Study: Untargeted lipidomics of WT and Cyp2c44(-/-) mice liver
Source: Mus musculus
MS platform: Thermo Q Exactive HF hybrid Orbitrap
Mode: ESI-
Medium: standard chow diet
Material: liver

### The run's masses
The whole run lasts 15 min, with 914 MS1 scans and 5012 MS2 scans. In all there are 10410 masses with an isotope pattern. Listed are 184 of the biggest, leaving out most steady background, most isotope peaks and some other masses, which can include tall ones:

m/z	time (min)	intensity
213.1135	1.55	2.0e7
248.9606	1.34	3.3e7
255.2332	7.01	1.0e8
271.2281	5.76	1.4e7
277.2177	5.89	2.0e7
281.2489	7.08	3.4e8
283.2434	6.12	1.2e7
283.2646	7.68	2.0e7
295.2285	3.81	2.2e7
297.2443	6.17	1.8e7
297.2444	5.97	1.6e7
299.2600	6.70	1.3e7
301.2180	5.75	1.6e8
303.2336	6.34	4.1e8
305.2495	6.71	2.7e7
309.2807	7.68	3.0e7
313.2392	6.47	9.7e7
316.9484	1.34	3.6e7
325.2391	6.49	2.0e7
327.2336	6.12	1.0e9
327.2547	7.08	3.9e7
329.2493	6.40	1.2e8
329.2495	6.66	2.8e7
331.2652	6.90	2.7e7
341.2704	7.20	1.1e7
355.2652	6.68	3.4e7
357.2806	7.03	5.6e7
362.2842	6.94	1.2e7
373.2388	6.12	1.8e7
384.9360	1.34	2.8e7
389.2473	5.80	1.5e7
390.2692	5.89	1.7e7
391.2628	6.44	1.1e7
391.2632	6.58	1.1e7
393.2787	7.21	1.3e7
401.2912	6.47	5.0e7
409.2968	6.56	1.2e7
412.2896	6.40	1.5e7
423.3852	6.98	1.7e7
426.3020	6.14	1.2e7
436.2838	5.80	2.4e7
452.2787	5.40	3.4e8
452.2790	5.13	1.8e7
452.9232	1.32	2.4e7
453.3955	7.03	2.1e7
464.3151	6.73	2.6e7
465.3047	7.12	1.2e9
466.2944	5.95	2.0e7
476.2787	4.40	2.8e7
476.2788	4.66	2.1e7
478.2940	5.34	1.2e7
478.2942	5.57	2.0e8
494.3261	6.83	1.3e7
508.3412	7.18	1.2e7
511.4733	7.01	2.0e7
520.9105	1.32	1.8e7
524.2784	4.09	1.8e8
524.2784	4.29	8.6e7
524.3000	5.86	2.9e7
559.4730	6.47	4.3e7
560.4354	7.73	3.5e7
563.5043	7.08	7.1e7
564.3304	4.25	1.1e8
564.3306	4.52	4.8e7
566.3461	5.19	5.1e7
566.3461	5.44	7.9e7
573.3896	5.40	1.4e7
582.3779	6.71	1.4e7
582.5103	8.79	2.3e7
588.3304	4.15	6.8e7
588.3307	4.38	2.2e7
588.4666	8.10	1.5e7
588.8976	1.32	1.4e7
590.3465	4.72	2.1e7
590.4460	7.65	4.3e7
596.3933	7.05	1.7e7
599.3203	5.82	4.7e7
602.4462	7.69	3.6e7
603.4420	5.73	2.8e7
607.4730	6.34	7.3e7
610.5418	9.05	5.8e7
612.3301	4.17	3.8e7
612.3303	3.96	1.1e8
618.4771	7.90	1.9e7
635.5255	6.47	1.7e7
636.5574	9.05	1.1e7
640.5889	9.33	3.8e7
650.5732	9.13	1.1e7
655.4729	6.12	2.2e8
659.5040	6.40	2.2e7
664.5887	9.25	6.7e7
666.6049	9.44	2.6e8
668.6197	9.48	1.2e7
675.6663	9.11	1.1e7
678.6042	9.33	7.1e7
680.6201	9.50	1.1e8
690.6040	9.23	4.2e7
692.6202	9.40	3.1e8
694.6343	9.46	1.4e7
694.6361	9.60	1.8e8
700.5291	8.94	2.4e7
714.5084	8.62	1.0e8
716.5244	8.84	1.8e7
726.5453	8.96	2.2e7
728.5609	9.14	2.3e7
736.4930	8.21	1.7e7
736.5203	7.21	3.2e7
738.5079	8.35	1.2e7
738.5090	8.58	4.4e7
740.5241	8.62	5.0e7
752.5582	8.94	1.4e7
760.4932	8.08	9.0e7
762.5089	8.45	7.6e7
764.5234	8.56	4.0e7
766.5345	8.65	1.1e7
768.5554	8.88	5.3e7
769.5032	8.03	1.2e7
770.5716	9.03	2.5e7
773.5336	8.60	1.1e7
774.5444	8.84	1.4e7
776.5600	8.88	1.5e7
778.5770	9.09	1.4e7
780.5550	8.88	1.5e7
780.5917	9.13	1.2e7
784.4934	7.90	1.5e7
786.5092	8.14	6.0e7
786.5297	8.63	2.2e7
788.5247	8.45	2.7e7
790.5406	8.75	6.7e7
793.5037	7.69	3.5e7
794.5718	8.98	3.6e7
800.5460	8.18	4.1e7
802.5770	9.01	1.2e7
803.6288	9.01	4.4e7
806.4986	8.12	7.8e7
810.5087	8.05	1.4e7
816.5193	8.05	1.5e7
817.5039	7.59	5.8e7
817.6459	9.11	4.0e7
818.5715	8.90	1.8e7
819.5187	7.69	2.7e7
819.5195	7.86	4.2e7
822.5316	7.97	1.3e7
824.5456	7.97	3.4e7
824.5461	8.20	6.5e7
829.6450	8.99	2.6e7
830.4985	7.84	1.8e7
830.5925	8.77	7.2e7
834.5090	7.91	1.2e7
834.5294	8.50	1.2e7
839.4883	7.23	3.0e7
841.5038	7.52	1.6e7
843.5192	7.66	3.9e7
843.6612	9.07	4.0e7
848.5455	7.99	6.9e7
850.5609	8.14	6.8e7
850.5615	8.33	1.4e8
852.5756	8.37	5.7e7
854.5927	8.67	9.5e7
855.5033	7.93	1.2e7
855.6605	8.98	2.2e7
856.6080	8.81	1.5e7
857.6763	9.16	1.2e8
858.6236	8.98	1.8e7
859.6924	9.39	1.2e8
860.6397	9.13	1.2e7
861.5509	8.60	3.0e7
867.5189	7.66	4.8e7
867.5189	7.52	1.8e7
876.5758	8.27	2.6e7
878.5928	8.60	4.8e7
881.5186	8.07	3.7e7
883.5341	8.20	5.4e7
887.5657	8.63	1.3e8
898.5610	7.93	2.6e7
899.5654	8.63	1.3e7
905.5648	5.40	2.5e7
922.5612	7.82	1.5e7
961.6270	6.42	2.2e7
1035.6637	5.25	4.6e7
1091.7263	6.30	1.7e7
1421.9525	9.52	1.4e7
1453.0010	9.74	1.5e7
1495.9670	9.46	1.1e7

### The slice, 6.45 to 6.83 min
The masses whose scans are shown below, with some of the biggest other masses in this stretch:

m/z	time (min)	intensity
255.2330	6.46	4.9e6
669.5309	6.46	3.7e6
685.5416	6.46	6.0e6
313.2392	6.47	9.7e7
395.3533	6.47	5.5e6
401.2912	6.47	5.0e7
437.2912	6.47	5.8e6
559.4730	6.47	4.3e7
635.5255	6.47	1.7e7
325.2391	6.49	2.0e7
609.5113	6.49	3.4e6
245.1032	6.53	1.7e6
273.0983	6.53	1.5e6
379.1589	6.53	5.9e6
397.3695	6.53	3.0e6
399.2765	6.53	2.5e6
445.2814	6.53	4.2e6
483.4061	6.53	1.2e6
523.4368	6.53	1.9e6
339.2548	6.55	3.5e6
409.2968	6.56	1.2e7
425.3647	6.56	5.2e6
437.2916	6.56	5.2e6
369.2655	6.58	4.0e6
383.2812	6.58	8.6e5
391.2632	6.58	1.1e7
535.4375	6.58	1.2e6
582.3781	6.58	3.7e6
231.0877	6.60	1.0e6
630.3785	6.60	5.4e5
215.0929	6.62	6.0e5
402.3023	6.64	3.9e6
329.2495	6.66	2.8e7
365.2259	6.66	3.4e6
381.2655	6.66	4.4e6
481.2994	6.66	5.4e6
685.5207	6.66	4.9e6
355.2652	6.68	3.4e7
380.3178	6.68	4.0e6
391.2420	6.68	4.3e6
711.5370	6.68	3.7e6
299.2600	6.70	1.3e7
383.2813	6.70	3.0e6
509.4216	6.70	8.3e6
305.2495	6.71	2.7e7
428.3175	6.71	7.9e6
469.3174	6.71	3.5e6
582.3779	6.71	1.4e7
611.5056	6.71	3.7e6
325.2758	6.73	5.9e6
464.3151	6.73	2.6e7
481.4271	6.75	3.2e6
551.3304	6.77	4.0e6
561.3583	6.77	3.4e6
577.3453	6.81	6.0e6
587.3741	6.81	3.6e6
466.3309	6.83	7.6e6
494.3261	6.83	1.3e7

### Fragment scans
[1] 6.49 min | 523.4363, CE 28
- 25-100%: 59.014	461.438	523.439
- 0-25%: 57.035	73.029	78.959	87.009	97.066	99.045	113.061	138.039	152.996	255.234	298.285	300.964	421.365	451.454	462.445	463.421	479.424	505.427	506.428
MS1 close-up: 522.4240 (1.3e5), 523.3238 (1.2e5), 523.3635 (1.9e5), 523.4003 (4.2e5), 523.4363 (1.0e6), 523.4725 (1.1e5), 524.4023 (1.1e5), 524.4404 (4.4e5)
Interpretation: Best ion formula, uncertain: C32H59O5-.
Peak formulas, by exact mass: 57.035: C3H5O- | 59.014: C2H3O2- | 73.029: C3H5O2- | 87.009: C3H3O3- | 97.066: C6H9O- | 99.045: C5H7O2- | 113.061: C6H9O2- | 255.234: C16H31O2- | 451.454: C30H59O2- loss of C2O3 | 461.438: C31H57O2- loss of CH2O3 | 505.427: C32H57O4- loss of H2O | 523.439: precursor

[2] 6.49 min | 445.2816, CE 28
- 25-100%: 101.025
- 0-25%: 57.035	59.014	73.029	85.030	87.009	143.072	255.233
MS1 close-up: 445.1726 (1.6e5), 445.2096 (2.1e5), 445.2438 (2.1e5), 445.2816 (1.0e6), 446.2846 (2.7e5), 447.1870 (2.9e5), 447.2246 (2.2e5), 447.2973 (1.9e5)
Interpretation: Best ion formula, uncertain: C23H41O8-.
Peak formulas, by exact mass: 57.035: C3H5O- | 59.014: C2H3O2- | 73.029: C3H5O2- | 87.009: C3H3O3- | 101.025: C4H5O3- | 143.072: C7H11O3- | 255.233: C16H31O2-

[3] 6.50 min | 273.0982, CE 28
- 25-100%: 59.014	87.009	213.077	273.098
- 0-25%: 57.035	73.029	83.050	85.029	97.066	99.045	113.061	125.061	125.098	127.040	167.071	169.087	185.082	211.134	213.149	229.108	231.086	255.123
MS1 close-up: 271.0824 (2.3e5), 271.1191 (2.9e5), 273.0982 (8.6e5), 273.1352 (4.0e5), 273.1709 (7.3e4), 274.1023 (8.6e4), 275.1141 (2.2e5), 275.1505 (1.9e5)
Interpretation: Composition C12H17O7-; not identified further.
Peak formulas, by exact mass: 57.035: C3H5O- | 59.014: C2H3O2- | 73.029: C3H5O2- | 83.050: C5H7O- | 85.029: C4H5O2- | 87.009: C3H3O3- | 97.066: C6H9O- | 99.045: C5H7O2- | 113.061: C6H9O2- | 125.061: C7H9O2- | 125.098: C8H13O- | 127.040: C6H7O3- | 167.071: C9H11O3- | 169.087: C9H13O3- | 185.082: C9H13O4- loss of C3H4O3 | 213.077: C10H13O5- loss of C2H4O2 | 229.108: C11H17O5- loss of CO2 | 273.098: precursor

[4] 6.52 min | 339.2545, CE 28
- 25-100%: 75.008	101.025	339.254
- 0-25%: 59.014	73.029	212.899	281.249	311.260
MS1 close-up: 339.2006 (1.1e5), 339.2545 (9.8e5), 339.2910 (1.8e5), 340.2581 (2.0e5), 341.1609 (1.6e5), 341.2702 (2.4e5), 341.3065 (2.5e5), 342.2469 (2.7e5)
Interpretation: Ion C20H35O4-, likely [M-H]- of C20H36O4; structure open.
Peak formulas, by exact mass: 59.014: C2H3O2- | 73.029: C3H5O2- | 75.008: C2H3O3- | 101.025: C4H5O3- | 281.249: C18H33O2- loss of C2H2O2 | 311.260: C19H35O3- loss of CO | 339.254: precursor

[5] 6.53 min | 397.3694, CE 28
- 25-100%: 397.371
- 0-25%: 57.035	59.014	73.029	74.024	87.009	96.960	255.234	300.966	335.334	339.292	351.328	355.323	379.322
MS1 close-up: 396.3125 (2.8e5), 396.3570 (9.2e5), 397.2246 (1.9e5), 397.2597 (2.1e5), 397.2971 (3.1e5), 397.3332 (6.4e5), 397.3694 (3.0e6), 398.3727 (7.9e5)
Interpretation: Composition C25H49O3-; not identified further.
Peak formulas, by exact mass: 57.035: C3H5O- | 59.014: C2H3O2- | 73.029: C3H5O2- | 87.009: C3H3O3- | 255.234: C16H31O2- | 335.334: C23H43O- loss of C2H6O2 | 339.292: C21H39O3- loss of C4H10 | 351.328: C23H43O2- loss of C2H6O | 355.323: C22H43O3- loss of C3H6 | 397.371: precursor

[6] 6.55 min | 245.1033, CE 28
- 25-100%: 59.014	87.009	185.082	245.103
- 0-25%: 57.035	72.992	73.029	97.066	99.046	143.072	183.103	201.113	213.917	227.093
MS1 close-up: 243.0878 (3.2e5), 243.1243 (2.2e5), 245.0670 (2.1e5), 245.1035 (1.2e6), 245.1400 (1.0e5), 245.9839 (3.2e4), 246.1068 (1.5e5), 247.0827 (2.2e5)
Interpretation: Composition C11H17O6-; not identified further.
Peak formulas, by exact mass: 57.035: C3H5O- | 59.014: C2H3O2- | 87.009: C3H3O3- | 97.066: C6H9O- | 99.046: C5H7O2- | 143.072: C7H11O3- | 183.103: C10H15O3- loss of CH2O3 | 185.082: C9H13O4- loss of C2H4O2 | 201.113: C10H17O4- loss of CO2 | 245.103: precursor

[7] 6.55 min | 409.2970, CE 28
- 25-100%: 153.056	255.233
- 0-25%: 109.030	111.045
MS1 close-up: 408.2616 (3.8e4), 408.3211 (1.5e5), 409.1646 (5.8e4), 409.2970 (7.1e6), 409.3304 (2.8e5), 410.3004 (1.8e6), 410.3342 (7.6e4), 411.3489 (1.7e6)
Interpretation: Composition C24H41O5-; not identified further.
Peak formulas, by exact mass: 109.030: C6H5O2- | 111.045: C6H7O2- | 153.056: C8H9O3- | 255.233: C16H31O2-

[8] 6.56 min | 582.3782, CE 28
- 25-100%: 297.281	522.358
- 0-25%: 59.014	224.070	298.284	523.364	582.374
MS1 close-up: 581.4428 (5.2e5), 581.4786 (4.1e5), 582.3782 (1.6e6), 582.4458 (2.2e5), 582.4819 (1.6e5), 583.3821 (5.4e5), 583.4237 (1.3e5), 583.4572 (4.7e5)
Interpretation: Fragments are those of a lysophosphatidylcholine. Mass fits LPC 19:0, C27H56NO7P, as [M+HCOO]-.
Peak formulas, by exact mass: 224.070: C7H15NO5P- | 297.281: C19H37O2- | 522.358: C26H53NO7P- loss of C2H4O2 | 582.374: precursor

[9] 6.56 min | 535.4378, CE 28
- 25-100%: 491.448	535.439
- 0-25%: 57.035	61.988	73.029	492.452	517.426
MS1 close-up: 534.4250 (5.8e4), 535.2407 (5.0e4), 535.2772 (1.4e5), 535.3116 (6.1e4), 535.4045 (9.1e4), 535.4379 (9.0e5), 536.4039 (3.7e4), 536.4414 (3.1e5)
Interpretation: Composition C33H59O5-; not identified further. Likely class: Fatty Acyls.
Peak formulas, by exact mass: 491.448: C32H59O3- loss of CO2 | 535.439: precursor

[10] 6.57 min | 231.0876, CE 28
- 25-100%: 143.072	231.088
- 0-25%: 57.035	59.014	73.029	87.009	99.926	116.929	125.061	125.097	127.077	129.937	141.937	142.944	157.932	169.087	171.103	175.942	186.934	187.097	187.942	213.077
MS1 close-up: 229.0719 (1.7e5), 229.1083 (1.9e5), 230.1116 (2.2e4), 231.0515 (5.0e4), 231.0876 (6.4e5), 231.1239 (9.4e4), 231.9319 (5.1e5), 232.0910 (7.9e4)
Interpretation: Composition C10H15O6-; not identified further.
Peak formulas, by exact mass: 57.035: C3H5O- | 59.014: C2H3O2- | 73.029: C3H5O2- | 87.009: C3H3O3- | 125.061: C7H9O2- | 125.097: C8H13O- | 127.077: C7H11O2- | 143.072: C7H11O3- loss of C3H4O3 | 169.087: C9H13O3- loss of CH2O3 | 187.097: C9H15O4- loss of CO2 | 213.077: C10H13O5- loss of H2O | 231.088: precursor

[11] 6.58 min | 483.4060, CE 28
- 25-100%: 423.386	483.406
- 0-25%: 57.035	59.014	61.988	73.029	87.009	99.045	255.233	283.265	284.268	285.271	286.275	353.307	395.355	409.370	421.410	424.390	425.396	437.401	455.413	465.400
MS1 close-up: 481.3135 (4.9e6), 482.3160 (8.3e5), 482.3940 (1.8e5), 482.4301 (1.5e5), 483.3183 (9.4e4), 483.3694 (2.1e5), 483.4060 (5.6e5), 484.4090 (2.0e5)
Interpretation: Composition C29H55O5-; not identified further.
Peak formulas, by exact mass: 57.035: C3H5O- | 59.014: C2H3O2- | 73.029: C3H5O2- | 87.009: C3H3O3- | 99.045: C5H7O2- | 255.233: C16H31O2- | 283.265: C18H35O2- | 353.307: C22H41O3- | 395.355: C25H47O3- loss of C4H8O2 | 409.370: C26H49O3- loss of C3H6O2 | 423.386: C27H51O3- loss of C2H4O2 | 437.401: C28H53O3- loss of CH2O2 | 483.406: precursor

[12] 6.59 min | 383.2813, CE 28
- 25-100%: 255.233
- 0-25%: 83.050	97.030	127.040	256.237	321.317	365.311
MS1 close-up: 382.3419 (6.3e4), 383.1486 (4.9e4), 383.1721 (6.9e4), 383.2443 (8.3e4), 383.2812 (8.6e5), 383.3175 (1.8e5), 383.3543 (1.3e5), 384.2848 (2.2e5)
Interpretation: Best ion formula, uncertain: C22H39O5-.
Peak formulas, by exact mass: 83.050: C5H7O- | 97.030: C5H5O2- | 127.040: C6H7O3- | 255.233: C16H31O2-

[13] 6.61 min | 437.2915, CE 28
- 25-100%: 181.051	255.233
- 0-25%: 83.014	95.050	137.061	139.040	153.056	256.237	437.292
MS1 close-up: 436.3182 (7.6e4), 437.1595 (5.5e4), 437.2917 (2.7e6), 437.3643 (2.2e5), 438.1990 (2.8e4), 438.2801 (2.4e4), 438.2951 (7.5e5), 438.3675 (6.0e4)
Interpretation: Composition C25H41O6-; not identified further.
Peak formulas, by exact mass: 83.014: C4H3O2- | 95.050: C6H7O- | 137.061: C8H9O2- | 139.040: C7H7O3- | 153.056: C8H9O3- | 181.051: C9H9O4- | 255.233: C16H31O2- | 437.292: precursor

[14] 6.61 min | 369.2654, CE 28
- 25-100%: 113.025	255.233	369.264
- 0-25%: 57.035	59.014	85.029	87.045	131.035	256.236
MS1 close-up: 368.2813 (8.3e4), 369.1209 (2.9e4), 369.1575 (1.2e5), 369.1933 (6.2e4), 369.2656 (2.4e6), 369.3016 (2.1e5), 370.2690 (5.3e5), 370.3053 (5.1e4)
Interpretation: Composition C21H37O5-; not identified further. Likely class: Fatty Acyls.
Peak formulas, by exact mass: 59.014: C2H3O2- | 85.029: C4H5O2- | 113.025: C5H5O3- | 255.233: C16H31O2- | 369.264: precursor

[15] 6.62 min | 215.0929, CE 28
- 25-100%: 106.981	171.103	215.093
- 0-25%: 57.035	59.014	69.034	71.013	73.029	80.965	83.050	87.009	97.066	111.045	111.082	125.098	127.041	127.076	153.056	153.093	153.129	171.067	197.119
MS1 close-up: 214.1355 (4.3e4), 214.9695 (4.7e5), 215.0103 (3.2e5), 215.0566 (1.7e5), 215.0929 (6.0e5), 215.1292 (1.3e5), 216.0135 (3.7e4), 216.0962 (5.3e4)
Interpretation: Composition C10H15O5-; not identified further.
Peak formulas, by exact mass: 57.035: C3H5O- | 59.014: C2H3O2- | 71.013: C3H3O2- | 73.029: C3H5O2- | 83.050: C5H7O- | 87.009: C3H3O3- | 97.066: C6H9O- | 111.045: C6H7O2- | 111.082: C7H11O- | 125.098: C8H13O- loss of C2H2O4 | 127.041: C6H7O3- loss of C4H8O2 | 127.076: C7H11O2- loss of C3H4O3 | 153.056: C8H9O3- loss of C2H6O2 | 153.093: C9H13O2- loss of CH2O3 | 171.067: C8H11O4- loss of C2H4O | 171.103: C9H15O3- loss of CO2 | 215.093: precursor

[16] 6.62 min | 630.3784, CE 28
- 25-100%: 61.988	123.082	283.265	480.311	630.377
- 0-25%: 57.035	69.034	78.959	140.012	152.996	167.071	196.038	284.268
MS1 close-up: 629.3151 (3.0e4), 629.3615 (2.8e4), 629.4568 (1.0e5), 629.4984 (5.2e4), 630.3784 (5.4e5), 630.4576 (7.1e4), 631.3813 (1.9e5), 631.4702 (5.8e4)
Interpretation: The ion is best explained as C32H57NO9P-.
Peak formulas, by exact mass: 78.959: O3P- | 123.082: C8H11O- | 196.038: C5H11NO5P- | 283.265: C18H35O2- | 630.377: precursor

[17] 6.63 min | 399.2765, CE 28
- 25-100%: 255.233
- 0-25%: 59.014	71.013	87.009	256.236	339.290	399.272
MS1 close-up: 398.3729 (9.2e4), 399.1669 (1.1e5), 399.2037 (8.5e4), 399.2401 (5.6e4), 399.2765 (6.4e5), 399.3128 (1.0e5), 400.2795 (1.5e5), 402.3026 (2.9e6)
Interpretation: Composition C22H39O6-; not identified further.
Peak formulas, by exact mass: 59.014: C2H3O2- | 71.013: C3H3O2- | 87.009: C3H3O3- | 255.233: C16H31O2- | 399.272: precursor

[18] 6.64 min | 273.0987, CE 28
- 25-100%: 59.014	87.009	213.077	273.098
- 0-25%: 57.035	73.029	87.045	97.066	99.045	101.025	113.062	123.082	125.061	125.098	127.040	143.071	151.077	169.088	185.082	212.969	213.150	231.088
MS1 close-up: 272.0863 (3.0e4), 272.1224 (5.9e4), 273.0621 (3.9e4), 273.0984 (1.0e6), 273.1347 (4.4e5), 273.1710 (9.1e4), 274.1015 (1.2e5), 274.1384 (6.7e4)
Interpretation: Composition C12H17O7-; not identified further.
Peak formulas, by exact mass: 57.035: C3H5O- | 59.014: C2H3O2- | 73.029: C3H5O2- | 87.009: C3H3O3- | 87.045: C4H7O2- | 97.066: C6H9O- | 99.045: C5H7O2- | 101.025: C4H5O3- | 113.062: C6H9O2- | 123.082: C8H11O- | 125.061: C7H9O2- | 125.098: C8H13O- | 127.040: C6H7O3- | 143.071: C7H11O3- | 151.077: C9H11O2- | 169.088: C9H13O3- | 185.082: C9H13O4- loss of C3H4O3 | 213.077: C10H13O5- loss of C2H4O2 | 231.088: C10H15O6- loss of C2H2O | 273.098: precursor

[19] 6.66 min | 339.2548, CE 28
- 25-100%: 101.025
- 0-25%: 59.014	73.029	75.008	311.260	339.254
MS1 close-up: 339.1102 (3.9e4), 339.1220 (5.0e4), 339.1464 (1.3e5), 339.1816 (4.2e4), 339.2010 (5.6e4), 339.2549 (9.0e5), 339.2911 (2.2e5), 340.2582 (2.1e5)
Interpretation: Ion C20H35O4-, likely [M-H]- of C20H36O4; structure open.
Peak formulas, by exact mass: 73.029: C3H5O2- | 75.008: C2H3O3- | 101.025: C4H5O3- | 311.260: C19H35O3- loss of CO | 339.254: precursor

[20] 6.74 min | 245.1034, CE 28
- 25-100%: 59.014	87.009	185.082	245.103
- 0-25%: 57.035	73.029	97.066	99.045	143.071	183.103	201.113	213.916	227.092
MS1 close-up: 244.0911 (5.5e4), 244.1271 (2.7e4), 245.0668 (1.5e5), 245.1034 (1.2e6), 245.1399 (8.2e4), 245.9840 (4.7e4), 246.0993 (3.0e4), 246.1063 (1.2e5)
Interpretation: Composition C11H17O6-; not identified further.
Peak formulas, by exact mass: 57.035: C3H5O- | 59.014: C2H3O2- | 87.009: C3H3O3- | 97.066: C6H9O- | 99.045: C5H7O2- | 143.071: C7H11O3- | 183.103: C10H15O3- loss of CH2O3 | 185.082: C9H13O4- loss of C2H4O2 | 201.113: C10H17O4- loss of CO2 | 245.103: precursor

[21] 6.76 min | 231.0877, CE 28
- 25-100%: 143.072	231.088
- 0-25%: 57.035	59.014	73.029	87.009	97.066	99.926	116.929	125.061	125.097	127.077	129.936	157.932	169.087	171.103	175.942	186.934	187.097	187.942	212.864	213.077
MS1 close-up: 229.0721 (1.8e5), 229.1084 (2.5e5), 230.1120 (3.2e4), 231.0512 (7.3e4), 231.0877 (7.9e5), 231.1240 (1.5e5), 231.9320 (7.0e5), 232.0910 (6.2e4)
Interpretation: Composition C10H15O6-; not identified further.
Peak formulas, by exact mass: 57.035: C3H5O- | 59.014: C2H3O2- | 73.029: C3H5O2- | 87.009: C3H3O3- | 97.066: C6H9O- | 125.061: C7H9O2- | 125.097: C8H13O- | 127.077: C7H11O2- | 143.072: C7H11O3- loss of C3H4O3 | 169.087: C9H13O3- loss of CH2O3 | 187.097: C9H15O4- loss of CO2 | 213.077: C10H13O5- loss of H2O | 231.088: precursor

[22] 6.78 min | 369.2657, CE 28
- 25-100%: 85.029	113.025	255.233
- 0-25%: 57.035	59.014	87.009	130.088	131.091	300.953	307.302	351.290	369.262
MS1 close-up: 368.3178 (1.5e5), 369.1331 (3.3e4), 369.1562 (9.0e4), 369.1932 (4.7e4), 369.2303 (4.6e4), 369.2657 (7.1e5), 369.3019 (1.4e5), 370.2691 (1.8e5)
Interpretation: Composition C21H37O5-; not identified further. Likely class: Fatty Acyls.
Peak formulas, by exact mass: 57.035: C3H5O- | 59.014: C2H3O2- | 85.029: C4H5O2- | 87.009: C3H3O3- | 113.025: C5H5O3- | 255.233: C16H31O2- | 369.262: precursor

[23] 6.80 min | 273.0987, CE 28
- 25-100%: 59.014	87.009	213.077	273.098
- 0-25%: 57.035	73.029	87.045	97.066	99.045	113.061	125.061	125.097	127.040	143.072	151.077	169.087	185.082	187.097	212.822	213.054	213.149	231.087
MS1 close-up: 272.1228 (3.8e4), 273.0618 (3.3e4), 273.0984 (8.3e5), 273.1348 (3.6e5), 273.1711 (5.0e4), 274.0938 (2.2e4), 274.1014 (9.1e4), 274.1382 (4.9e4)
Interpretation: Composition C12H17O7-; not identified further.
Peak formulas, by exact mass: 57.035: C3H5O- | 59.014: C2H3O2- | 73.029: C3H5O2- | 87.009: C3H3O3- | 87.045: C4H7O2- | 97.066: C6H9O- | 99.045: C5H7O2- | 113.061: C6H9O2- | 125.061: C7H9O2- | 125.097: C8H13O- | 127.040: C6H7O3- | 143.072: C7H11O3- | 151.077: C9H11O2- | 169.087: C9H13O3- | 185.082: C9H13O4- loss of C3H4O3 | 213.077: C10H13O5- loss of C2H4O2 | 273.098: precursor

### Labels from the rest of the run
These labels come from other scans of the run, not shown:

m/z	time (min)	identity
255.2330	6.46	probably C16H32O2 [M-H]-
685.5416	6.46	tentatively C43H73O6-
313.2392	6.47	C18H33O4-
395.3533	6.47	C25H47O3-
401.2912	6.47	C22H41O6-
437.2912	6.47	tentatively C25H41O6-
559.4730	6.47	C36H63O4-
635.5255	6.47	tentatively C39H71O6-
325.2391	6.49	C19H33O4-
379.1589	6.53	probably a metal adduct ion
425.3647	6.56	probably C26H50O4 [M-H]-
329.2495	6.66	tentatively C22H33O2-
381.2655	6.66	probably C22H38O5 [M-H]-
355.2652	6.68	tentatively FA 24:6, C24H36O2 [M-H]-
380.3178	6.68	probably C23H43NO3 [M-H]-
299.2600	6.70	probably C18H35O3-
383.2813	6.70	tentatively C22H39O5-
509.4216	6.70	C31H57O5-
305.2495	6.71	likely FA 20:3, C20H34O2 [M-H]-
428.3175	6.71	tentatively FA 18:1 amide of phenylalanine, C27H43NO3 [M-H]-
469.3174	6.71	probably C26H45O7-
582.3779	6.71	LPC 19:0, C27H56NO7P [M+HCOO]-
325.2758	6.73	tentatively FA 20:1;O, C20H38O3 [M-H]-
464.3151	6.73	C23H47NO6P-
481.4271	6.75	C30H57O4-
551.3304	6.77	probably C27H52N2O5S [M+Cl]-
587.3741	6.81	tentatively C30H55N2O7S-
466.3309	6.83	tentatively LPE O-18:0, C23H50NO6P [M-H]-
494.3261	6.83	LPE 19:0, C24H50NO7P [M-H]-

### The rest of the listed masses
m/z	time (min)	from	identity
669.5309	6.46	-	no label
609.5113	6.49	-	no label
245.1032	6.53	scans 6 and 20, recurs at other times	C11H17O6- (perhaps background, or a peak's tail)
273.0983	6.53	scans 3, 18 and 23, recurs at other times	C12H17O7- (perhaps background, or a peak's tail)
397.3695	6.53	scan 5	C25H49O3-
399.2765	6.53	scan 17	C22H39O6-
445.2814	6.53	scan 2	tentatively C23H41O8-
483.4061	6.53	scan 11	C29H55O5-
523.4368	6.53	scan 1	tentatively C32H59O5-
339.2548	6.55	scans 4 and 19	probably C20H36O4 [M-H]-
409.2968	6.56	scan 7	C24H41O5-
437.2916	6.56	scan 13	C25H41O6-
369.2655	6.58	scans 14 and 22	C21H37O5-
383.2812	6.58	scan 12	tentatively C22H39O5-
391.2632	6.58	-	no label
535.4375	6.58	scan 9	C33H59O5-
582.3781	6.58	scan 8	LPC 19:0, C27H56NO7P [M+HCOO]-
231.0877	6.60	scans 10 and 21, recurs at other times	C10H15O6- (perhaps background, or a peak's tail)
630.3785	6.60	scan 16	C32H57NO9P-
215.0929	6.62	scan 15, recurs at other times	C10H15O5- (perhaps background, or a peak's tail)
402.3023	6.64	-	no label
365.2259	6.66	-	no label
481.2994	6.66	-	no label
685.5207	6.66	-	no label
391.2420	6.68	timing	probably [M+Cl]- of the molecule that gives 355.2652 (tentatively FA 24:6)
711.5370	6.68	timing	probably [2M-H]- of the molecule that gives 355.2652 (tentatively FA 24:6)
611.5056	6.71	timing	probably [2M-H]- of the molecule that gives 305.2495 (likely FA 20:3)
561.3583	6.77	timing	probably [M+HCOO]- of the molecule that gives 551.3304 (C27H52N2O5S)
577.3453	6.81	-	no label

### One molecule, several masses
- At 6.68 min, 3 masses probably come from one molecule, tentatively FA 24:6 (C24H36O2): 355.2652 [M-H]-, 391.2420 [M+Cl]- and 711.5370 [2M-H]-.
- At 6.71 min, 2 masses probably come from one molecule, likely FA 20:3 (C20H34O2): 305.2495 [M-H]- and 611.5056 [2M-H]-.
- At 6.77 min, 2 masses probably come from one molecule, C27H52N2O5S: 551.3304 [M+Cl]- and 561.3583 [M+HCOO]-.